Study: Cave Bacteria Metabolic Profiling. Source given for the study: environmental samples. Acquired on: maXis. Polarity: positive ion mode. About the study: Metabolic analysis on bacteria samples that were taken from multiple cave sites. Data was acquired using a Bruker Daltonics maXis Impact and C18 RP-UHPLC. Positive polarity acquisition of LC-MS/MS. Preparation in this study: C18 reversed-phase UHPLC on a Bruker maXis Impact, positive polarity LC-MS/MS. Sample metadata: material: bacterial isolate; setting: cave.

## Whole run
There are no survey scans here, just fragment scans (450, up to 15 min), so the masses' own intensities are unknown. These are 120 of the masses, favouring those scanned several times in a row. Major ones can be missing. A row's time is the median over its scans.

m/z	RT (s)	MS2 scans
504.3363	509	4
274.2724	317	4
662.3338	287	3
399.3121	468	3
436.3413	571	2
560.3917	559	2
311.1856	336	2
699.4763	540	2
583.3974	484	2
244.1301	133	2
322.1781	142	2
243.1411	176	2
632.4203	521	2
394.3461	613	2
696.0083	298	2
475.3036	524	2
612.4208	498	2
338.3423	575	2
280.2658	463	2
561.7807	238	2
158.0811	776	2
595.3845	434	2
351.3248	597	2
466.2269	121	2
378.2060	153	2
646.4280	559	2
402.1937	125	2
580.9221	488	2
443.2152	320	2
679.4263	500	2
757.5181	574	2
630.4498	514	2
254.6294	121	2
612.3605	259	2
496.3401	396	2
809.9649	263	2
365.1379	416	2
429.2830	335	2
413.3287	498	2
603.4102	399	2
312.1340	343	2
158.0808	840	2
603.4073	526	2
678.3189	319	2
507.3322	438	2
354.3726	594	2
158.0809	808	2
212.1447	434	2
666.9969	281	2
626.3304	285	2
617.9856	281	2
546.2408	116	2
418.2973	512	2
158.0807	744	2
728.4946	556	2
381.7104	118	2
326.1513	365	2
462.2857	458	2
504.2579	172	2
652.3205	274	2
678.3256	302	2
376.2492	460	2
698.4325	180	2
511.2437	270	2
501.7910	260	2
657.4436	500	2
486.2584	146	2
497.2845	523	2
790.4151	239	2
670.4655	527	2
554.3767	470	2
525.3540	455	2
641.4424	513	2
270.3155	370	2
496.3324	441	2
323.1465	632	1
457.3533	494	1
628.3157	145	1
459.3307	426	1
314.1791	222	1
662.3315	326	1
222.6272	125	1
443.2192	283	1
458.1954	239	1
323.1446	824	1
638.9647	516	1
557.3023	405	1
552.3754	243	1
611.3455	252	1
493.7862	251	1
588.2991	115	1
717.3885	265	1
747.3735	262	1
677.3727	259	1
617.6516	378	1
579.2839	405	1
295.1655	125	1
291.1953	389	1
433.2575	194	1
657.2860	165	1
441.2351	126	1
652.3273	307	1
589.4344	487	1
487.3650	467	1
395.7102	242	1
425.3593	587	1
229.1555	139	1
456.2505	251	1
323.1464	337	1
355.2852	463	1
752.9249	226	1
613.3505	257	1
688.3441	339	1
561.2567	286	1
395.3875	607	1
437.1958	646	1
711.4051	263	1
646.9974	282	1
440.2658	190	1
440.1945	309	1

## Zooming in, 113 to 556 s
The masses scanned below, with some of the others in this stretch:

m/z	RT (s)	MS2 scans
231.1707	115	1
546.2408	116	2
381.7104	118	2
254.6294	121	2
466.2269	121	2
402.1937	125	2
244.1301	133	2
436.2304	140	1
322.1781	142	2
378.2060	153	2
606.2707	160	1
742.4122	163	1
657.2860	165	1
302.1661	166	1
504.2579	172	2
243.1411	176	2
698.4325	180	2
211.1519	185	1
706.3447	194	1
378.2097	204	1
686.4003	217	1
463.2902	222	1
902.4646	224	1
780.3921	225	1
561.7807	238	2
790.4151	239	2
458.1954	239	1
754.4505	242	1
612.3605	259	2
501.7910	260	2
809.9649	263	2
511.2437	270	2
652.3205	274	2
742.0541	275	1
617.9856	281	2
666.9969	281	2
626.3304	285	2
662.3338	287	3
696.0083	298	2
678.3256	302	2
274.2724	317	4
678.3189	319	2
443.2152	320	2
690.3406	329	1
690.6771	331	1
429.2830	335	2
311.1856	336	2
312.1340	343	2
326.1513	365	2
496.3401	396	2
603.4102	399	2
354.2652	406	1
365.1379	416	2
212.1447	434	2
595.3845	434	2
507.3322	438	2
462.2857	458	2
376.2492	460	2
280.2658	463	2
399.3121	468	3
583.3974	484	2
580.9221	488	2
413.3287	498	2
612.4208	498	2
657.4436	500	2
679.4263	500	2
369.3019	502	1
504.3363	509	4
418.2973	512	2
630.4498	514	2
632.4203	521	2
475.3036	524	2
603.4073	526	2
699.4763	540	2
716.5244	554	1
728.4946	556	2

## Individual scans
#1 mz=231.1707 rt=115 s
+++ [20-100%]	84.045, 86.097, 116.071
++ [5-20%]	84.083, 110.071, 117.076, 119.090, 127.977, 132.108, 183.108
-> Likely formula C11H22N2O3 ([M+H]+, ion C11H23N2O3+). Likely class: Carboxylic acids and derivatives.
Annotated peaks: 116.071: C5H10NO2+; 86.097: C5H12N+; 84.045: C4H6NO+

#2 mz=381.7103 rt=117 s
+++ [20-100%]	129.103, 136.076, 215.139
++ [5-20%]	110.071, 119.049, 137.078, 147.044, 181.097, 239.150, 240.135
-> Unassigned.

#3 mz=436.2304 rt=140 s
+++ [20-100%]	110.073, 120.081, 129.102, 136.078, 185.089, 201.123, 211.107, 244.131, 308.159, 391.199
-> No annotation.

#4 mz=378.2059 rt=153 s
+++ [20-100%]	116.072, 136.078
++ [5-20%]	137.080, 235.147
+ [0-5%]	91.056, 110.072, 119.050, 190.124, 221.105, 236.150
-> Likely Tyr-Val-Pro, CC(C)C(NC(=O)C(N)Cc1ccc(O)cc1)C(=O)N1CCCC1C(=O)O or a close isomer (C19H27N3O5, [M+H]+). Likely class: Carboxylic acids and derivatives.
Annotated peaks: 136.078: C8H10NO+; 119.050: C8H7O+; 116.072: C5H10NO2+

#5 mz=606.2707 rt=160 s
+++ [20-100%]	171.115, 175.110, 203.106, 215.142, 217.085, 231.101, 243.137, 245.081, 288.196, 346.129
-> Formula candidates: C34H40NO9+ 0.27.

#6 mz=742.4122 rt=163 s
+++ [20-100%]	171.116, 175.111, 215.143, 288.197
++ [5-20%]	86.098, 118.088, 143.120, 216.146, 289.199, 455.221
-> Fragments with one fitting formula: 118.088 C5H12NO2+, 86.098 C5H12N+.

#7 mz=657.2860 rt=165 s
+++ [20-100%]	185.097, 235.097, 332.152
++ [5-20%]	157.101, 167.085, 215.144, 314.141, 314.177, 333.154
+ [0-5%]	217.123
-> Likely formula C29H42N6O10 ([M+Na]+, ion C29H42N6NaO10+). This ion alone may not settle the call.
Annotated peaks: 215.144: C15H19O+; 185.097: C13H13O+

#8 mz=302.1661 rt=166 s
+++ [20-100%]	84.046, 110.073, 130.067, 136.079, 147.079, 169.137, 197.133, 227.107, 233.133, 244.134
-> Fragments with one fitting formula: 84.046 C4H6NO+.

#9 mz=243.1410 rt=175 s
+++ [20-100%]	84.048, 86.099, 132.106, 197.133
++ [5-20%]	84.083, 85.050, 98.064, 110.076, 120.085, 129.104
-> Not annotated.

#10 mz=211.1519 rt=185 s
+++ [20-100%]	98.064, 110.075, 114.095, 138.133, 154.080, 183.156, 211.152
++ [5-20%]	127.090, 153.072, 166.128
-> Mass differences fit CO to 183.156.

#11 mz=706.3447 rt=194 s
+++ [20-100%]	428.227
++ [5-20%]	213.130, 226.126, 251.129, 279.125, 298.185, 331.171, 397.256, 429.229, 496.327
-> Formula candidates: C33H56NO13S+ 0.14.

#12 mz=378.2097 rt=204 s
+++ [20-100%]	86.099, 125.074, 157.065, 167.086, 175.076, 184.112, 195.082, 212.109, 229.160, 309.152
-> Ion formula probably C17H32NO8+. The call may need more than this one scan.
Annotated peaks: 309.152: C13H25O8+; 229.160: C16H21O+; 195.082: C14H11O+; 184.112: C13H14N+; 175.076: C11H11O2+; 167.086: C13H11+; 157.065: C11H9O+

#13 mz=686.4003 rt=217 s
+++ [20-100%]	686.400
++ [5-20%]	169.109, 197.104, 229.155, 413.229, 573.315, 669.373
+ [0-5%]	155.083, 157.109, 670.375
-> Tentatively CCC(C)C(NC(=O)C1CCCN1C(=O)C(Cc1ccccc1)NC(=O)C1CCCN1C(=O)CNC(=O)C(N)CCCNC(=N)N)C(=O)O or a related isomer (C33H51N9O7, [M+H]+). Likely class: Polypeptides.
Annotated peaks: 686.400: C33H52N9O7+ (precursor); 669.373: C33H49N8O7+; 229.155: C11H21N2O3+; 169.109: C7H13N4O+; 157.109: C6H13N4O+; 155.083: C7H11N2O2+

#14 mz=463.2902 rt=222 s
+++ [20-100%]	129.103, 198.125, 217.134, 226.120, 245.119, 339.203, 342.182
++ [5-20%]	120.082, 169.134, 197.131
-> Ion formula probably C24H39N4O5+. The call may need more than this one scan.
Annotated peaks: 245.119: C15H17O3+; 226.120: C10H16N3O3+; 217.134: C13H17N2O+; 198.125: C9H16N3O2+; 169.134: C9H17N2O+; 129.103: C6H13N2O+; 120.082: C8H10N+

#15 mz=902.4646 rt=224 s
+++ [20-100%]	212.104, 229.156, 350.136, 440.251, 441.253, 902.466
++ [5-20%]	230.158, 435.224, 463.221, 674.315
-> Tentatively CCC(C)C(NC(=O)C1CCCN1C(=O)C(CC(N)=O)NC(=O)C1CCCN1C(=O)C(NC(=O)C(CC(=O)O)NC(=O)C(CO)NC(=O)C(N)Cc1ccccc1)C(C)CC)C(=O)O or a related isomer (C42H63N9O13, [M+H]+). Likely class: Peptidomimetics.
Annotated peaks: 902.466: C42H64N9O13+ (precursor); 229.156: C11H21N2O3+; 212.104: C9H14N3O3+
Structure candidates for C42H63N9O13 [M+H]+, most likely first: CCC(C)C(NC(=O)C1CCCN1C(=O)C(CC(N)=O)NC(=O)C1CCCN1C(=O)C(NC(=O)C(CC(=O)O)NC(=O)C(CO)NC(=O)C(N)Cc1ccccc1)C(C)CC)C(=O)O, p=28%; other, p=72%

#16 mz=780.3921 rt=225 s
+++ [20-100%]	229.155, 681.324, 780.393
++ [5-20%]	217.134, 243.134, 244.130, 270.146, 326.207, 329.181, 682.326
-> Ion formula probably C37H55N7NaO10+. This ion alone may not settle the call.
Annotated peaks: 780.393: C37H55N7NaO10+ (precursor); 217.134: C13H17N2O+

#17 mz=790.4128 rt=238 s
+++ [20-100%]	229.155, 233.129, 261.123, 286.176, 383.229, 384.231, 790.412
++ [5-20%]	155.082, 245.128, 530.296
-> Likely CCC(C)C(NC(=O)C1CCCN1C(=O)CNC(=O)C1CCCN1C(=O)C(Cc1ccccc1)NC(=O)C1CCCN1C(=O)C(N)Cc1ccc(O)cc1)C(=O)O or a close isomer (C41H55N7O9, [M+H]+).
Annotated peaks: 790.412: C41H56N7O9+ (precursor); 261.123: C14H17N2O3+; 245.128: C14H17N2O2+; 233.129: C13H17N2O2+; 229.155: C11H21N2O3+; 155.082: C7H11N2O2+

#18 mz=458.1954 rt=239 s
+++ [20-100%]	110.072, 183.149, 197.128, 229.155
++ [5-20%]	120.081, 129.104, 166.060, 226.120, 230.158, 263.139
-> Fragments with one fitting formula: 129.104 C6H13N2O+.

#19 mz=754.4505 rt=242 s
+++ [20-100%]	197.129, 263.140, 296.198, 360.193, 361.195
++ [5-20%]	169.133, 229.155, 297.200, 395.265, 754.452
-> Likely formula C39H59N7O8 ([M+H]+, ion C39H60N7O8+). Likely class: Polypeptides.
Annotated peaks: 754.452: C39H60N7O8+ (precursor); 229.155: C11H21N2O3+; 197.129: C10H17N2O2+; 169.133: C9H17N2O+
Structure candidates for C39H59N7O8 [M+H]+, most likely first: CC(C)C(N)C(=O)N1CCCC1C(=O)NC(C(=O)NC(C(=O)N1CCCC1C(=O)N1CCCC1C(=O)NC(Cc1ccccc1)C(=O)O)C(C)C)C(C)C (in silico), p=12%; other, p=88%

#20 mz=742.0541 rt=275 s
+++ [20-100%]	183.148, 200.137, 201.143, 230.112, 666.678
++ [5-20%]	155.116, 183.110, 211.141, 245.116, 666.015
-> No annotation.

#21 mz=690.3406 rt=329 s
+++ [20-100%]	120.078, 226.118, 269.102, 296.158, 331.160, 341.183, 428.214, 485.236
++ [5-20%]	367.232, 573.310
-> Formula candidates: C43H48NO7+ 0.10.

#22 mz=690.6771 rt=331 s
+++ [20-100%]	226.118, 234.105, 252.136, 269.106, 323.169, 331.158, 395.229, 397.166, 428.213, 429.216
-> No confident match or formula.

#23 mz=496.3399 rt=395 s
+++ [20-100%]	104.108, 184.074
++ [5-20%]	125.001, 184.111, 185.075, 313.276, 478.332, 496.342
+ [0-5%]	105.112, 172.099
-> Level 3: LPC 16:0 | C24H50NO7P | [M+H]+. Branching and the place of the chain on the backbone are not determined.
Annotated peaks: 496.342: C24H51NO7P+ (precursor); 478.332: C24H49NO6P+; 313.276: C19H37O3+; 184.074: C5H15NO4P+; 172.099: C8H14NO3+; 125.001: C2H6O4P+; 104.108: C5H14NO+

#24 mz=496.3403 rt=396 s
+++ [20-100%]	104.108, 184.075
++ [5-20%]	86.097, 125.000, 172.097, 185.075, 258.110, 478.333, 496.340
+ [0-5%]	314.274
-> Lipid: LPC 16:0 (C24H50NO7P, [M+H]+).
Annotated peaks: 496.340: C24H51NO7P+ (precursor); 478.333: C24H49NO6P+; 172.097: C8H14NO3+; 125.000: C2H6O4P+; 104.108: C5H14NO+; 86.097: C5H12N+

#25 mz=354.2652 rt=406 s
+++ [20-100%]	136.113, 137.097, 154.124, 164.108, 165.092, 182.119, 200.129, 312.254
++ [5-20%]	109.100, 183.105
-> Composition C20H36NO4+; not identified further.
Annotated peaks: 312.254: C18H34NO3+; 200.129: C10H18NO3+; 182.119: C10H16NO2+; 165.092: C10H13O2+; 164.108: C10H14NO+; 154.124: C9H16NO+; 137.097: C9H13O+; 136.113: C9H14N+; 109.100: C8H13+

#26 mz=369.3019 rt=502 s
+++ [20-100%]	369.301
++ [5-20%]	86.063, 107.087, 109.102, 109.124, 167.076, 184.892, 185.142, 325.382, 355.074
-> Fragments with one fitting formula: 107.087 C8H11+.

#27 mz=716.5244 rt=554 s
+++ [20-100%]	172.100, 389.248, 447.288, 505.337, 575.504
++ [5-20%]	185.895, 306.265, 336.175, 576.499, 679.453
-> [M+H]+ of PE 34:2, C39H74NO8P (rule-based lipid annotation). Sum composition; the individual chains are not resolved.
Annotated peaks: 576.499: C36H66NO4+; 575.504: C37H67O4+; 447.288: C23H44O6P+; 306.265: C16H36NO4+

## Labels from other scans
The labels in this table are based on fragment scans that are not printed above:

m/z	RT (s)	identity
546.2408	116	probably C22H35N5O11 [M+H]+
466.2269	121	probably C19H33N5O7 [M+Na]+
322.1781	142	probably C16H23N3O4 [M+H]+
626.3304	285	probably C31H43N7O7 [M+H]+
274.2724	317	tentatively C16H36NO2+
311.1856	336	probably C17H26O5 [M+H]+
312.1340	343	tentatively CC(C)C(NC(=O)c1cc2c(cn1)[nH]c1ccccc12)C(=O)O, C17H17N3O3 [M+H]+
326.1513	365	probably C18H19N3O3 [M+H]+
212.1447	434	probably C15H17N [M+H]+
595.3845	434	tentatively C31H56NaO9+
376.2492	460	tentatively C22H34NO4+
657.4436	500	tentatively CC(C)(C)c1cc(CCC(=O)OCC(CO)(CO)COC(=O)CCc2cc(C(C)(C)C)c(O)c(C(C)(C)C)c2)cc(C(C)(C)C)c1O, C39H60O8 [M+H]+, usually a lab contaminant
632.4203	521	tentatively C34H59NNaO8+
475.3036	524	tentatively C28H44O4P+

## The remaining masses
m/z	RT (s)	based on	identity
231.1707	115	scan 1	probably C11H22N2O3 [M+H]+
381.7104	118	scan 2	unknown
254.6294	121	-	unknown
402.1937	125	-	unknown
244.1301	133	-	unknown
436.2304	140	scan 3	unknown
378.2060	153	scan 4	likely Tyr-Val-Pro or an isomer, C19H27N3O5 [M+H]+
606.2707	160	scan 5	unknown
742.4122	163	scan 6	unknown
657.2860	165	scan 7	probably C29H42N6O10 [M+Na]+
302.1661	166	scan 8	unknown
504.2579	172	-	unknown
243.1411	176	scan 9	unknown
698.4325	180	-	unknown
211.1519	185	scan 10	unknown
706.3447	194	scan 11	unknown
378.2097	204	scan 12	tentatively C17H32NO8+
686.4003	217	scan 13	tentatively CCC(C)C(NC(=O)C1CCCN1C(=O)C(Cc1ccccc1)NC(=O)C1CCCN1C(=O)CNC(=O)C(N)CCCNC(=N)N)C(=O)O or an isomer, C33H51N9O7 [M+H]+
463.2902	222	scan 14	tentatively C24H39N4O5+
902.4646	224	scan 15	tentatively CCC(C)C(NC(=O)C1CCCN1C(=O)C(CC(N)=O)NC(=O)C1CCCN1C(=O)C(NC(=O)C(CC(=O)O)NC(=O)C(CO)NC(=O)C(N)Cc1ccccc1)C(C)CC)C(=O)O or an isomer, C42H63N9O13 [M+H]+
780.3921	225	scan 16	tentatively C37H55N7NaO10+
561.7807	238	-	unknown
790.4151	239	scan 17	likely CCC(C)C(NC(=O)C1CCCN1C(=O)CNC(=O)C1CCCN1C(=O)C(Cc1ccccc1)NC(=O)C1CCCN1C(=O)C(N)Cc1ccc(O)cc1)C(=O)O or an isomer, C41H55N7O9 [M+H]+
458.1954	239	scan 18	unknown
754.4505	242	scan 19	probably C39H59N7O8 [M+H]+
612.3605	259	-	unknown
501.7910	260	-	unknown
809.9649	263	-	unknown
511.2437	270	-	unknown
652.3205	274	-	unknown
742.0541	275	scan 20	unknown
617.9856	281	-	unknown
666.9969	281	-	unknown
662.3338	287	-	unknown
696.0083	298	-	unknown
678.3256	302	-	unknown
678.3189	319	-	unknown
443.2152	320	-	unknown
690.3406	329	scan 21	unknown
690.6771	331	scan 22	unknown
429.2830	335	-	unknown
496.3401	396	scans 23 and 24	LPC 16:0, C24H50NO7P [M+H]+
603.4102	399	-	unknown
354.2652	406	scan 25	C20H36NO4+
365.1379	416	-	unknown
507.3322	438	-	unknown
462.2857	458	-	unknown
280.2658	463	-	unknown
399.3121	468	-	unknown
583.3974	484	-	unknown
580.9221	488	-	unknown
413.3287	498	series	probably a PEG-type polymer or detergent, in a series with steps of C2H4O
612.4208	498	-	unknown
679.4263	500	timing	probably [M+Na]+ of the molecule that gives 657.4436 (C39H60O8), usually a lab contaminant
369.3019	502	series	probably a PEG-type polymer or detergent, in a series with steps of C2H4O
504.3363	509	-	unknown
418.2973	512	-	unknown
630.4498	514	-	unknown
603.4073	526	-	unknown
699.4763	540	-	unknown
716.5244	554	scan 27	PE 34:2, C39H74NO8P [M+H]+
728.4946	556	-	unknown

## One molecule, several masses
- At 500 s, 2 masses probably come from one molecule, tentatively CC(C)(C)c1cc(CCC(=O)OCC(CO)(CO)COC(=O)CCc2cc(C(C)(C)C)c(O)c(C(C)(C)C)c2)cc(C(C)(C)C)c1O (C39H60O8), usually a lab contaminant: 657.4436 [M+H]+ and 679.4263 [M+Na]+.